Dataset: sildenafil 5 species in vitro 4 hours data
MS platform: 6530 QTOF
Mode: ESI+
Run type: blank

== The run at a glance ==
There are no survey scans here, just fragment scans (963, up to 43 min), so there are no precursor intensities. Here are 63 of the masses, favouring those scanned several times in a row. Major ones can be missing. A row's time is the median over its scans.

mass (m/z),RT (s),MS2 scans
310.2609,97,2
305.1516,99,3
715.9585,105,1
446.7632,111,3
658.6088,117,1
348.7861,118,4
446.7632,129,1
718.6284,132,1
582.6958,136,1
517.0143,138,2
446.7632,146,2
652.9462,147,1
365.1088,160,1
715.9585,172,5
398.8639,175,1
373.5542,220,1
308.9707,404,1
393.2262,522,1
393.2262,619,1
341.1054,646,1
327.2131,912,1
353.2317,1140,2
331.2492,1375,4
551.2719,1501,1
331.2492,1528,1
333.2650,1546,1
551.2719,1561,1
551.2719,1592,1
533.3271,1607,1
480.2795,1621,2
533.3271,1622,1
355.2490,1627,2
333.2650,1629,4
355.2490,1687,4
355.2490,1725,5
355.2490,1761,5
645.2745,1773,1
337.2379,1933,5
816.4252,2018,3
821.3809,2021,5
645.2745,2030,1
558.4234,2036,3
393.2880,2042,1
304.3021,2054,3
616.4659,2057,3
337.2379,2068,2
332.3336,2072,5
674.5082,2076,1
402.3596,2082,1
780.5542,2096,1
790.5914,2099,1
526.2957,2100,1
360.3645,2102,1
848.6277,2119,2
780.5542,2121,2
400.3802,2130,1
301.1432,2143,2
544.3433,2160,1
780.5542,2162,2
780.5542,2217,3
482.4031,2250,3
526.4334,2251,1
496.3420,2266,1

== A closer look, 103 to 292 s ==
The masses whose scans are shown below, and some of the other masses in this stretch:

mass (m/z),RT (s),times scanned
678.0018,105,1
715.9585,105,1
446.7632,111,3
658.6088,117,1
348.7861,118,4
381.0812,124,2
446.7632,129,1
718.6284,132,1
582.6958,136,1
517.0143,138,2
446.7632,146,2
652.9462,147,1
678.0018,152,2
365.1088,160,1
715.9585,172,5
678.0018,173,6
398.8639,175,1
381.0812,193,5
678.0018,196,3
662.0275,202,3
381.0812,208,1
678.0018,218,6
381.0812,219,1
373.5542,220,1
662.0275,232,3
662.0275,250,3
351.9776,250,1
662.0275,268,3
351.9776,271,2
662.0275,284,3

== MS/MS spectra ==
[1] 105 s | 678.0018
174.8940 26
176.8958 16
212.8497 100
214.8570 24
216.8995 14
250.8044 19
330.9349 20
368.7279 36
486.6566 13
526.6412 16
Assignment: Reads as inorganic or metal-containing ion. Confidence 0.65.

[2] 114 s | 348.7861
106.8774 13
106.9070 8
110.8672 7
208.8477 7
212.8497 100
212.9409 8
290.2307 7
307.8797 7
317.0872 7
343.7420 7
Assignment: Reads as inorganic or metal-containing ion. Confidence 0.65.

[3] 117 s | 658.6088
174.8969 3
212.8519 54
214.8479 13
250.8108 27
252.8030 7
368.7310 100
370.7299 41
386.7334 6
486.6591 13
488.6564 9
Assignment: Reads as inorganic or metal-containing ion. Confidence 0.80.

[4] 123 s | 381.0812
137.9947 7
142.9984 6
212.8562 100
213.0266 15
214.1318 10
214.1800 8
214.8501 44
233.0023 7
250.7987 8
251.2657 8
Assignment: Reads as inorganic or metal-containing ion. A better scan would help confirm this. Confidence 0.63.

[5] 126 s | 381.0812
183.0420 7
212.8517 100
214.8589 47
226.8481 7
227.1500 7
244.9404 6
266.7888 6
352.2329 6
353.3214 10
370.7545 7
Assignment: Reads as inorganic or metal-containing ion. Confidence 0.65.

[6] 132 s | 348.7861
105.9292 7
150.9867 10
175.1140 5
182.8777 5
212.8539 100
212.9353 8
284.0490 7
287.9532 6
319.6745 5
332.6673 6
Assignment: Reads as inorganic or metal-containing ion. Confidence 0.65.

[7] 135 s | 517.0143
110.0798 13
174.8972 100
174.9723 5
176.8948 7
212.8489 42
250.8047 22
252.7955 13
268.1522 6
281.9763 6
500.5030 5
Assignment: Reads as inorganic or metal-containing ion. Confidence 0.65.

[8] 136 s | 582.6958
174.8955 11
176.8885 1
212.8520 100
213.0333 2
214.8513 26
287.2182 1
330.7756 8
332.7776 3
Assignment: Reads as inorganic or metal-containing ion. Confidence 0.80.

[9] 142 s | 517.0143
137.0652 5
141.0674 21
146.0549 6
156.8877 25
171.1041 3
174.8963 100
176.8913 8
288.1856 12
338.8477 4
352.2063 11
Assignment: Reads as inorganic or metal-containing ion. A better scan would help confirm this. Confidence 0.65.

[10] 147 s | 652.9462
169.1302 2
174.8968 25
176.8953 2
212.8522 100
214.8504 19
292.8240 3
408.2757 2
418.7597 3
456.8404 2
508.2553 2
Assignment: Reads as inorganic or metal-containing ion. Confidence 0.80.

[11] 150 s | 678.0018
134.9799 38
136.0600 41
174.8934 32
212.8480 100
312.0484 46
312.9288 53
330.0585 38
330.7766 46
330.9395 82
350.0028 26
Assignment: Best ion formula, uncertain: C15H24KN5O17P3+. Confidence 0.57.
Fragment ions:
  330.9395 C5H10KO10P2+

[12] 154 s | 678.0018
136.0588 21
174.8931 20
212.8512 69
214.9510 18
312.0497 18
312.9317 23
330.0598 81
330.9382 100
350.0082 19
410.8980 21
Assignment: Best ion formula, uncertain: C15H24KN5O17P3+. Confidence 0.57.

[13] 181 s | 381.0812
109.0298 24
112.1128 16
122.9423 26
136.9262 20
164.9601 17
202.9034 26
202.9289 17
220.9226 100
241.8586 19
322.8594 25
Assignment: Reads as inorganic or metal-containing ion. Confidence 0.65.

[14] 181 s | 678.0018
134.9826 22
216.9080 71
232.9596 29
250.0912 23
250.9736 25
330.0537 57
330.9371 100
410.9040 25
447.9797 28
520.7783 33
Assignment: Best ion formula, uncertain: C15H24KN5O17P3+. Confidence 0.57.

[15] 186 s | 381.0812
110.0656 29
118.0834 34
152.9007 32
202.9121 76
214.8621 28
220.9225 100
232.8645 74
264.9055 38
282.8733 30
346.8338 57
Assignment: Reads as inorganic or metal-containing ion. Confidence 0.65.

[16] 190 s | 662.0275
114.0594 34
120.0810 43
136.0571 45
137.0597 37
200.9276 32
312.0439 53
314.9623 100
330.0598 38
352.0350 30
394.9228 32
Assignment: Best ion formula, uncertain: C15H24N5NaO17P3+. Confidence 0.59.
Chance of each structure for C15H24N5O17P3 [M+Na]+:
  ADP-ribose 1''-phosphate, Nc1ncnc2c1ncn2C1OC(COP(=O)(O)OP(=O)(O)OCC2OC(OP(=O)(O)O)C(O)C2O)C(O)C1O (14%)
  ADP-ribose 2'-phosphate, Nc1ncnc2c1ncn2C1OC(COP(=O)(O)OP(=O)(O)OC2OC(CO)C(O)C2O)C(O)C1OP(=O)(O)O (11%)
  Nc1ncnc2c1ncn2C1OC(COP(=O)(O)OP(=O)(O)OCC2OC(O)C(O)C2O)C(O)C1OP(=O)(O)O (8%)
  Nc1ncnc2c1ncn2C1OC(COP(=O)(O)OP(=O)(O)OCC(O)C(O)C(O)C=O)C(O)C1OP(=O)(O)O (3%)
  not listed (64%)
Fragment ions:
  120.0810 C8H10N+

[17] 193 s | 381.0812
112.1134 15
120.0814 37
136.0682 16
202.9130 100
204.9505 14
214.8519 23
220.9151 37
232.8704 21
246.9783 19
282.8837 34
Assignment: Reads as inorganic or metal-containing ion. Confidence 0.65.

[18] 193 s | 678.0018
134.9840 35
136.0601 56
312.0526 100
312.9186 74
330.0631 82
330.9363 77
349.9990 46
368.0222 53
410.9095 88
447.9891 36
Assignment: Best ion formula, uncertain: C15H24KN5O17P3+. Confidence 0.57.
Fragment ions:
  136.0601 C4H10NO4+
  312.9186 C7H4KN2O6P2+

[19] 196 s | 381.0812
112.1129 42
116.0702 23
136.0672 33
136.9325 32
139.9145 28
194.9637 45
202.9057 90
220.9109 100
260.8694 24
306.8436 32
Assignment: Reads as inorganic or metal-containing ion. Confidence 0.65.

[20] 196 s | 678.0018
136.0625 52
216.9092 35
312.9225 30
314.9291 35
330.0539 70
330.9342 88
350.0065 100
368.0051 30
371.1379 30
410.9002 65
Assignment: Best ion formula, uncertain: C15H24KN5O17P3+. Confidence 0.57.
Fragment ions:
  136.0625 C5H6N5+

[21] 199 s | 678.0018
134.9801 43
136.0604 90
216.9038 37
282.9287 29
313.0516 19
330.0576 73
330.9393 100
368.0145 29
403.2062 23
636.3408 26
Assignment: Best ion formula, uncertain: C15H24KN5O17P3+. Confidence 0.57.
Chance of each structure for C15H24N5O17P3 [M+K]+:
  ADP-ribose 2'-phosphate, Nc1ncnc2c1ncn2C1OC(COP(=O)(O)OP(=O)(O)OC2OC(CO)C(O)C2O)C(O)C1OP(=O)(O)O (19%)
  ADP-ribose 1''-phosphate, Nc1ncnc2c1ncn2C1OC(COP(=O)(O)OP(=O)(O)OCC2OC(OP(=O)(O)O)C(O)C2O)C(O)C1O (4%)
  Nc1ncnc2c1ncn2C1OC(COP(=O)(O)OP(=O)(O)OCC2OC(O)C(O)C2O)C(O)C1OP(=O)(O)O (3%)
  not listed (74%)
Fragment ions:
  136.0604 C4H10NO4+
  282.9287 C3H6KN2O7P2+
  330.9393 C5H10KO10P2+

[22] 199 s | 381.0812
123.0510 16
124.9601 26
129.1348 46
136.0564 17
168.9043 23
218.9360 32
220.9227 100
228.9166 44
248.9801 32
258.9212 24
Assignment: Reads as inorganic or metal-containing ion. Confidence 0.65.

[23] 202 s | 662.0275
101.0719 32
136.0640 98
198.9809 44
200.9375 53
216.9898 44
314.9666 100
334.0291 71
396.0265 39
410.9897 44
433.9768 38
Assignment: Best ion formula, uncertain: C15H24N5NaO17P3+. Confidence 0.57.
Chance of each structure for C15H24N5O17P3 [M+Na]+:
  ADP-ribose 2'-phosphate, Nc1ncnc2c1ncn2C1OC(COP(=O)(O)OP(=O)(O)OC2OC(CO)C(O)C2O)C(O)C1OP(=O)(O)O (13%)
  ADP-ribose 1''-phosphate, Nc1ncnc2c1ncn2C1OC(COP(=O)(O)OP(=O)(O)OCC2OC(OP(=O)(O)O)C(O)C2O)C(O)C1O (9%)
  Nc1ncnc2c1ncn2C1OC(COP(=O)(O)OP(=O)(O)OCC2OC(O)C(O)C2O)C(O)C1OP(=O)(O)O (6%)
  Nc1ncnc2c1ncn2C1OC(COP(=O)(O)OP(=O)(O)OCC(O)C(O)C(O)C=O)C(O)C1OP(=O)(O)O (4%)
  not listed (68%)
Fragment ions:
  101.0719 C4H9N2O+

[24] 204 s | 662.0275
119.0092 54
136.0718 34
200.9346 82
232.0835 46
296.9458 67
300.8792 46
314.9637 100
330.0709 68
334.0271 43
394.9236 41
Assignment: Best ion formula, uncertain: C15H24N5NaO17P3+. Confidence 0.57.
Chance of each structure for C15H24N5O17P3 [M+Na]+:
  ADP-ribose 1''-phosphate, Nc1ncnc2c1ncn2C1OC(COP(=O)(O)OP(=O)(O)OCC2OC(OP(=O)(O)O)C(O)C2O)C(O)C1O (12%)
  Nc1ncnc2c1ncn2C1OC(COP(=O)(O)OP(=O)(O)OCC2OC(O)C(O)C2O)C(O)C1OP(=O)(O)O (8%)
  ADP-ribose 2'-phosphate, Nc1ncnc2c1ncn2C1OC(COP(=O)(O)OP(=O)(O)OC2OC(CO)C(O)C2O)C(O)C1OP(=O)(O)O (7%)
  Nc1ncnc2c1ncn2C1OC(COP(=O)(O)OP(=O)(O)OCC(O)C(O)C(O)C=O)C(O)C1OP(=O)(O)O (4%)
  Nc1ncnc2c1ncn2C1OC(COP(=O)(O)OP(=O)(O)O)C(O)C1OC1OC(COP(=O)(O)O)C(O)C1O (3%)
  not listed (66%)
Fragment ions:
  119.0092 C2H3N2O4+
  136.0718 C3H10N3O3+

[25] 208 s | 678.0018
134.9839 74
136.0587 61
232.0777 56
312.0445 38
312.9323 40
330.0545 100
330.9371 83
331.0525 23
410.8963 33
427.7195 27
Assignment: Best ion formula, uncertain: C15H24KN5O17P3+. Confidence 0.57.

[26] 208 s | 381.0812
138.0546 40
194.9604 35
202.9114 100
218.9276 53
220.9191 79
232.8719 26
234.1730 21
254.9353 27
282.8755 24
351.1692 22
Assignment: Reads as inorganic or metal-containing ion. Confidence 0.65.

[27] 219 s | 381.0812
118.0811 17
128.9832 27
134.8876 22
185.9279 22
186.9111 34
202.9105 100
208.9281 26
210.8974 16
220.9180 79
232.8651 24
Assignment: Reads as inorganic or metal-containing ion. Confidence 0.65.

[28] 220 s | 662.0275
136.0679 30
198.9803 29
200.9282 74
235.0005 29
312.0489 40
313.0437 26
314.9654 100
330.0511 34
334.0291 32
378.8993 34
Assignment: Best ion formula, uncertain: C15H24N5NaO17P3+. Confidence 0.59.
Chance of each structure for C15H24N5O17P3 [M+Na]+:
  ADP-ribose 1''-phosphate, Nc1ncnc2c1ncn2C1OC(COP(=O)(O)OP(=O)(O)OCC2OC(OP(=O)(O)O)C(O)C2O)C(O)C1O (13%)
  ADP-ribose 2'-phosphate, Nc1ncnc2c1ncn2C1OC(COP(=O)(O)OP(=O)(O)OC2OC(CO)C(O)C2O)C(O)C1OP(=O)(O)O (11%)
  Nc1ncnc2c1ncn2C1OC(COP(=O)(O)OP(=O)(O)OCC2OC(O)C(O)C2O)C(O)C1OP(=O)(O)O (9%)
  not listed (67%)

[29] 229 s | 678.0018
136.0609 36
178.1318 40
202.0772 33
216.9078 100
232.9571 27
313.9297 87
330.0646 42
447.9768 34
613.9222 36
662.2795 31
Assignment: Best ion formula, uncertain: C15H24KN5O17P3+. Confidence 0.57.
Chance of each structure for C15H24N5O17P3 [M+K]+:
  ADP-ribose 2'-phosphate, Nc1ncnc2c1ncn2C1OC(COP(=O)(O)OP(=O)(O)OC2OC(CO)C(O)C2O)C(O)C1OP(=O)(O)O (20%)
  ADP-ribose 1''-phosphate, Nc1ncnc2c1ncn2C1OC(COP(=O)(O)OP(=O)(O)OCC2OC(OP(=O)(O)O)C(O)C2O)C(O)C1O (5%)
  Nc1ncnc2c1ncn2C1OC(COP(=O)(O)OP(=O)(O)OCC2OC(O)C(O)C2O)C(O)C1OP(=O)(O)O (3%)
  not listed (72%)
Fragment ions:
  136.0609 C4H10NO4+

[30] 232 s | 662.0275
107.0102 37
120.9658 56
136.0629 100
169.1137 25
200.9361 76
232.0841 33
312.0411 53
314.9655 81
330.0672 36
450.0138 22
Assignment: Best ion formula, uncertain: C15H24N5NaO17P3+. Confidence 0.59.
Chance of each structure for C15H24N5O17P3 [M+Na]+:
  Nc1ncnc2c1ncn2C1OC(COP(=O)(O)OP(=O)(O)OCC2OC(O)C(O)C2O)C(O)C1OP(=O)(O)O (11%)
  ADP-ribose 1''-phosphate, Nc1ncnc2c1ncn2C1OC(COP(=O)(O)OP(=O)(O)OCC2OC(OP(=O)(O)O)C(O)C2O)C(O)C1O (9%)
  ADP-ribose 2'-phosphate, Nc1ncnc2c1ncn2C1OC(COP(=O)(O)OP(=O)(O)OC2OC(CO)C(O)C2O)C(O)C1OP(=O)(O)O (9%)
  Nc1ncnc2c1ncn2C1OC(COP(=O)(OCC(O)C(O)C(O)C=O)OP(=O)(O)O)C(O)C1OP(=O)(O)O (4%)
  Nc1ncnc2c1ncn2C1OC(COP(=O)(O)OP(=O)(O)OCC(O)C(O)C(O)C=O)C(O)C1OP(=O)(O)O (3%)
  not listed (64%)
Fragment ions:
  107.0102 C4H4NaO2+
  136.0629 C5H6N5+
  200.9361 C2H3O7P2+
  232.0841 C10H10N5O2+

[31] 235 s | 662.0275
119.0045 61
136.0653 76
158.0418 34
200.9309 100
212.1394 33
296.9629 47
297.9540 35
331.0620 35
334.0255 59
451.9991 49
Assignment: Best ion formula, uncertain: C15H24N5NaO17P3+. Confidence 0.57.
Chance of each structure for C15H24N5O17P3 [M+Na]+:
  ADP-ribose 1''-phosphate, Nc1ncnc2c1ncn2C1OC(COP(=O)(O)OP(=O)(O)OCC2OC(OP(=O)(O)O)C(O)C2O)C(O)C1O (15%)
  ADP-ribose 2'-phosphate, Nc1ncnc2c1ncn2C1OC(COP(=O)(O)OP(=O)(O)OC2OC(CO)C(O)C2O)C(O)C1OP(=O)(O)O (10%)
  Nc1ncnc2c1ncn2C1OC(COP(=O)(O)OP(=O)(O)OCC2OC(O)C(O)C2O)C(O)C1OP(=O)(O)O (6%)
  Nc1ncnc2c1ncn2C1OC(COP(=O)(O)OP(=O)(O)OCC(O)C(O)C(O)C=O)C(O)C1OP(=O)(O)O (3%)
  not listed (66%)
Fragment ions:
  331.0620 C12H17N2O5P2+

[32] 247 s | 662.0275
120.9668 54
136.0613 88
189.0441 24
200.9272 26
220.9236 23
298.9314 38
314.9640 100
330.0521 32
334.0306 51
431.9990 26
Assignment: Best ion formula, uncertain: C15H24N5NaO17P3+. Confidence 0.57.
Chance of each structure for C15H24N5O17P3 [M+Na]+:
  ADP-ribose 2'-phosphate, Nc1ncnc2c1ncn2C1OC(COP(=O)(O)OP(=O)(O)OC2OC(CO)C(O)C2O)C(O)C1OP(=O)(O)O (18%)
  ADP-ribose 1''-phosphate, Nc1ncnc2c1ncn2C1OC(COP(=O)(O)OP(=O)(O)OCC2OC(OP(=O)(O)O)C(O)C2O)C(O)C1O (8%)
  Nc1ncnc2c1ncn2C1OC(COP(=O)(O)OP(=O)(O)OCC2OC(O)C(O)C2O)C(O)C1OP(=O)(O)O (5%)
  Nc1ncnc2c1ncn2C1OC(COP(=O)(O)OP(=O)(O)OP(=O)(O)OCC2OC(O)C(O)C2O)C(O)C1O (5%)
  not listed (64%)
Fragment ions:
  136.0613 C4H10NO4+

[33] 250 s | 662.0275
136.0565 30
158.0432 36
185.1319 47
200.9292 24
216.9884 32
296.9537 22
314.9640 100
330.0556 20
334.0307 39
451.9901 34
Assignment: Best ion formula, uncertain: C15H24N5NaO17P3+. Confidence 0.57.
Chance of each structure for C15H24N5O17P3 [M+Na]+:
  ADP-ribose 2'-phosphate, Nc1ncnc2c1ncn2C1OC(COP(=O)(O)OP(=O)(O)OC2OC(CO)C(O)C2O)C(O)C1OP(=O)(O)O (15%)
  ADP-ribose 1''-phosphate, Nc1ncnc2c1ncn2C1OC(COP(=O)(O)OP(=O)(O)OCC2OC(OP(=O)(O)O)C(O)C2O)C(O)C1O (9%)
  Nc1ncnc2c1ncn2C1OC(COP(=O)(O)OP(=O)(O)OCC2OC(O)C(O)C2O)C(O)C1OP(=O)(O)O (6%)
  Nc1ncnc2c1ncn2C1OC(COP(=O)(O)OP(=O)(O)OP(=O)(O)OCC2OC(O)C(O)C2O)C(O)C1O (3%)
  Nc1ncnc2c1ncn2C1OC(COP(=O)(O)OP(=O)(O)OCC(O)C(O)C(O)C=O)C(O)C1OP(=O)(O)O (3%)
  not listed (64%)
Fragment ions:
  158.0432 C4H9NNaO4+
  216.9884 C5H7NaO6P+

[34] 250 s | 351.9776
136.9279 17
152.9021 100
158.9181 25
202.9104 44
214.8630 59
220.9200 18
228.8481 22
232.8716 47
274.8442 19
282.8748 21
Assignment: Reads as inorganic or metal-containing ion. Confidence 0.65.

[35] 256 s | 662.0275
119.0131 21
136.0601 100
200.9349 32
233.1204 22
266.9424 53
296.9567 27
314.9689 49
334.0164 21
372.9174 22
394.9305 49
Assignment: C15H24N5NaO17P3+; most likely C15H24N5O17P3 as [M+Na]+. No structure assigned. Confidence 0.74.
Chance of each structure for C15H24N5O17P3 [M+Na]+:
  ADP-ribose 2'-phosphate, Nc1ncnc2c1ncn2C1OC(COP(=O)(O)OP(=O)(O)OC2OC(CO)C(O)C2O)C(O)C1OP(=O)(O)O (13%)
  ADP-ribose 1''-phosphate, Nc1ncnc2c1ncn2C1OC(COP(=O)(O)OP(=O)(O)OCC2OC(OP(=O)(O)O)C(O)C2O)C(O)C1O (12%)
  Nc1ncnc2c1ncn2C1OC(COP(=O)(O)OP(=O)(O)OCC2OC(O)C(O)C2O)C(O)C1OP(=O)(O)O (9%)
  Nc1ncnc2c1ncn2C1OC(COP(=O)(O)OP(=O)(O)OP(=O)(O)OCC2OC(O)C(O)C2O)C(O)C1O (5%)
  Nc1ncnc2c1ncn2C1OC(COP(=O)(O)OP(=O)(O)OCC(O)C(O)C(O)C=O)C(O)C1OP(=O)(O)O (5%)
  not listed (56%)

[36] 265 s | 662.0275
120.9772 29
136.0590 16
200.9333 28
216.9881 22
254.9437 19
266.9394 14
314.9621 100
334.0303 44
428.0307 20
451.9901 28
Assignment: Best ion formula, uncertain: C15H24N5NaO17P3+. Confidence 0.57.
Chance of each structure for C15H24N5O17P3 [M+Na]+:
  ADP-ribose 1''-phosphate, Nc1ncnc2c1ncn2C1OC(COP(=O)(O)OP(=O)(O)OCC2OC(OP(=O)(O)O)C(O)C2O)C(O)C1O (13%)
  ADP-ribose 2'-phosphate, Nc1ncnc2c1ncn2C1OC(COP(=O)(O)OP(=O)(O)OC2OC(CO)C(O)C2O)C(O)C1OP(=O)(O)O (8%)
  Nc1ncnc2c1ncn2C1OC(COP(=O)(O)OP(=O)(O)OCC2OC(O)C(O)C2O)C(O)C1OP(=O)(O)O (6%)
  Nc1ncnc2c1ncn2C1OC(COP(=O)(O)OP(=O)(O)OP(=O)(O)O)C(O)C1OC1OC(CO)C(O)C1O (3%)
  Nc1ncnc2c1ncn2C1OC(COP(=O)(O)OP(=O)(O)OCC(O)C(O)C(O)C=O)C(O)C1OP(=O)(O)O (3%)
  not listed (67%)
Fragment ions:
  216.9881 C5H7NaO6P+
  254.9437 C3H6NaO8P2+

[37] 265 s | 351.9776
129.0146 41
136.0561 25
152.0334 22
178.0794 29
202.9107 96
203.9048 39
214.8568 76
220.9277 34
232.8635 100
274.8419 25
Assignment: Reads as inorganic or metal-containing ion. Confidence 0.65.

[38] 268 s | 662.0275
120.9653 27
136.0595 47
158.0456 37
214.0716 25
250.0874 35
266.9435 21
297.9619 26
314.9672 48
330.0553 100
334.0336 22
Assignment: Best ion formula, uncertain: C15H24N5NaO17P3+. Confidence 0.57.
Chance of each structure for C15H24N5O17P3 [M+Na]+:
  ADP-ribose 1''-phosphate, Nc1ncnc2c1ncn2C1OC(COP(=O)(O)OP(=O)(O)OCC2OC(OP(=O)(O)O)C(O)C2O)C(O)C1O (13%)
  Nc1ncnc2c1ncn2C1OC(COP(=O)(O)OP(=O)(O)OCC2OC(O)C(O)C2O)C(O)C1OP(=O)(O)O (7%)
  ADP-ribose 2'-phosphate, Nc1ncnc2c1ncn2C1OC(COP(=O)(O)OP(=O)(O)OC2OC(CO)C(O)C2O)C(O)C1OP(=O)(O)O (6%)
  Nc1ncnc2c1ncn2C1OC(COP(=O)(O)OP(=O)(O)O)C(O)C1OP(=O)(O)OCC1OC(O)C(O)C1O (4%)
  Nc1ncnc2c1ncn2C1OC(COP(=O)(O)OP(=O)(O)O)C(O)C1OC1OC(COP(=O)(O)O)C(O)C1O (4%)
  not listed (66%)
Fragment ions:
  266.9435 C4H6NaO8P2+
  297.9619 C3H7N3NaO8P2+

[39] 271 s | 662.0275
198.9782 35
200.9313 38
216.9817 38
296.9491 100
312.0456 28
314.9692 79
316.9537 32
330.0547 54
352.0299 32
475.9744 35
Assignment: Best ion formula, uncertain: C15H24N5NaO17P3+. Confidence 0.57.
Chance of each structure for C15H24N5O17P3 [M+Na]+:
  ADP-ribose 2'-phosphate, Nc1ncnc2c1ncn2C1OC(COP(=O)(O)OP(=O)(O)OC2OC(CO)C(O)C2O)C(O)C1OP(=O)(O)O (17%)
  ADP-ribose 1''-phosphate, Nc1ncnc2c1ncn2C1OC(COP(=O)(O)OP(=O)(O)OCC2OC(OP(=O)(O)O)C(O)C2O)C(O)C1O (12%)
  Nc1ncnc2c1ncn2C1OC(COP(=O)(O)OP(=O)(O)OCC2OC(O)C(O)C2O)C(O)C1OP(=O)(O)O (9%)
  Nc1ncnc2c1ncn2C1OC(COP(=O)(O)OP(=O)(O)OCC(O)C(O)C(O)C=O)C(O)C1OP(=O)(O)O (4%)
  not listed (58%)

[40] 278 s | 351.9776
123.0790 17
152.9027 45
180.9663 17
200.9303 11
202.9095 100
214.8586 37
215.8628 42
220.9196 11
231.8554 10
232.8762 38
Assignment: Reads as inorganic or metal-containing ion. Confidence 0.65.

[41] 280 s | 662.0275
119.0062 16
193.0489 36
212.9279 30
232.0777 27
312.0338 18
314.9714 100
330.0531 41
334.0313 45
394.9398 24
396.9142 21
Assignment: Best ion formula, uncertain: C15H24N5NaO17P3+. Confidence 0.57.
Chance of each structure for C15H24N5O17P3 [M+Na]+:
  ADP-ribose 1''-phosphate, Nc1ncnc2c1ncn2C1OC(COP(=O)(O)OP(=O)(O)OCC2OC(OP(=O)(O)O)C(O)C2O)C(O)C1O (13%)
  ADP-ribose 2'-phosphate, Nc1ncnc2c1ncn2C1OC(COP(=O)(O)OP(=O)(O)OC2OC(CO)C(O)C2O)C(O)C1OP(=O)(O)O (8%)
  Nc1ncnc2c1ncn2C1OC(COP(=O)(O)OP(=O)(O)OCC2OC(O)C(O)C2O)C(O)C1OP(=O)(O)O (6%)
  Nc1ncnc2c1ncn2C1OC(COP(=O)(O)OP(=O)(O)OCC(O)C(O)C(O)C=O)C(O)C1OP(=O)(O)O (4%)
  Nc1ncnc2c1ncn2C1OC(COP(=O)(OCC(O)C(O)C(O)C=O)OP(=O)(O)O)C(O)C1OP(=O)(O)O (4%)
  not listed (65%)

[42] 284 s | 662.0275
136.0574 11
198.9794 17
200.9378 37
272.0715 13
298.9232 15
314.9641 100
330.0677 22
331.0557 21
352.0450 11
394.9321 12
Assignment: Best ion formula, uncertain: C15H24N5NaO17P3+. Confidence 0.57.
Chance of each structure for C15H24N5O17P3 [M+Na]+:
  ADP-ribose 2'-phosphate, Nc1ncnc2c1ncn2C1OC(COP(=O)(O)OP(=O)(O)OC2OC(CO)C(O)C2O)C(O)C1OP(=O)(O)O (13%)
  ADP-ribose 1''-phosphate, Nc1ncnc2c1ncn2C1OC(COP(=O)(O)OP(=O)(O)OCC2OC(OP(=O)(O)O)C(O)C2O)C(O)C1O (10%)
  Nc1ncnc2c1ncn2C1OC(COP(=O)(O)OP(=O)(O)OCC2OC(O)C(O)C2O)C(O)C1OP(=O)(O)O (6%)
  Nc1ncnc2c1ncn2C1OC(COP(=O)(O)OP(=O)(O)OP(=O)(O)O)C(O)C1OC1OC(CO)C(O)C1O (3%)
  not listed (68%)

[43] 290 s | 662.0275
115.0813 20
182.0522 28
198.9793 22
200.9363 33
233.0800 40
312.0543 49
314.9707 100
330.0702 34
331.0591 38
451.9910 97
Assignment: Best ion formula, uncertain: C15H24N5NaO17P3+. Confidence 0.57.
Chance of each structure for C15H24N5O17P3 [M+Na]+:
  ADP-ribose 1''-phosphate, Nc1ncnc2c1ncn2C1OC(COP(=O)(O)OP(=O)(O)OCC2OC(OP(=O)(O)O)C(O)C2O)C(O)C1O (13%)
  ADP-ribose 2'-phosphate, Nc1ncnc2c1ncn2C1OC(COP(=O)(O)OP(=O)(O)OC2OC(CO)C(O)C2O)C(O)C1OP(=O)(O)O (10%)
  Nc1ncnc2c1ncn2C1OC(COP(=O)(O)OP(=O)(O)OCC2OC(O)C(O)C2O)C(O)C1OP(=O)(O)O (10%)
  Nc1ncnc2c1ncn2C1OC(COP(=O)(O)OP(=O)(O)OCC(O)C(O)C(O)C=O)C(O)C1OP(=O)(O)O (5%)
  not listed (62%)
Fragment ions:
  200.9363 C2H3O7P2+

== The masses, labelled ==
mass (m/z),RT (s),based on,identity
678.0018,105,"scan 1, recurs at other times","probably an inorganic or metal-containing ion (perhaps background, or a peak's tail)"
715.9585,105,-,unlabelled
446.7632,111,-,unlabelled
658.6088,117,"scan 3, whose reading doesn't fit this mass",unlabelled
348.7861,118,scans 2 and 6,probably an inorganic or metal-containing ion
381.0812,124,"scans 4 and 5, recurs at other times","probably an inorganic or metal-containing ion (perhaps background, or a peak's tail)"
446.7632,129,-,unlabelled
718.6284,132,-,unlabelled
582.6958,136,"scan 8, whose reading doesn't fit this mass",unlabelled
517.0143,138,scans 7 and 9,probably an inorganic or metal-containing ion
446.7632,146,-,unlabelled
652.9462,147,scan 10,probably an inorganic or metal-containing ion
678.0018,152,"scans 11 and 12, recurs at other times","tentatively C15H24KN5O17P3+ (perhaps background, or a peak's tail)"
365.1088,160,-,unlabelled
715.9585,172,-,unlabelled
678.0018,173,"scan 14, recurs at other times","tentatively C15H24KN5O17P3+ (perhaps background, or a peak's tail)"
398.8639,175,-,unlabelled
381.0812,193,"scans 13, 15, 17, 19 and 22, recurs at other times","probably an inorganic or metal-containing ion (perhaps background, or a peak's tail)"
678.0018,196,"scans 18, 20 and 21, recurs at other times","tentatively C15H24KN5O17P3+ (perhaps background, or a peak's tail)"
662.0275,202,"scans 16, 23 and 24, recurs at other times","tentatively C15H24N5NaO17P3+ (perhaps background, or a peak's tail)"
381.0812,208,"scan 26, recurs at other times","probably an inorganic or metal-containing ion (perhaps background, or a peak's tail)"
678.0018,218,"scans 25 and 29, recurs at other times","tentatively C15H24KN5O17P3+ (perhaps background, or a peak's tail)"
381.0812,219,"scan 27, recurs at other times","probably an inorganic or metal-containing ion (perhaps background, or a peak's tail)"
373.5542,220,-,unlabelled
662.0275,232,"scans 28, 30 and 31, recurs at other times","tentatively C15H24N5NaO17P3+ (perhaps background, or a peak's tail)"
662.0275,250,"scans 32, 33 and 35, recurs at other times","probably C15H24N5O17P3 [M+Na]+ (perhaps background, or a peak's tail)"
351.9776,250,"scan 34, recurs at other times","probably an inorganic or metal-containing ion (perhaps background, or a peak's tail)"
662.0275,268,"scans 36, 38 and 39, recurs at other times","tentatively C15H24N5NaO17P3+ (perhaps background, or a peak's tail)"
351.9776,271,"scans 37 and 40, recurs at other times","probably an inorganic or metal-containing ion (perhaps background, or a peak's tail)"
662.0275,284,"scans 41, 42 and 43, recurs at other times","tentatively C15H24N5NaO17P3+ (perhaps background, or a peak's tail)"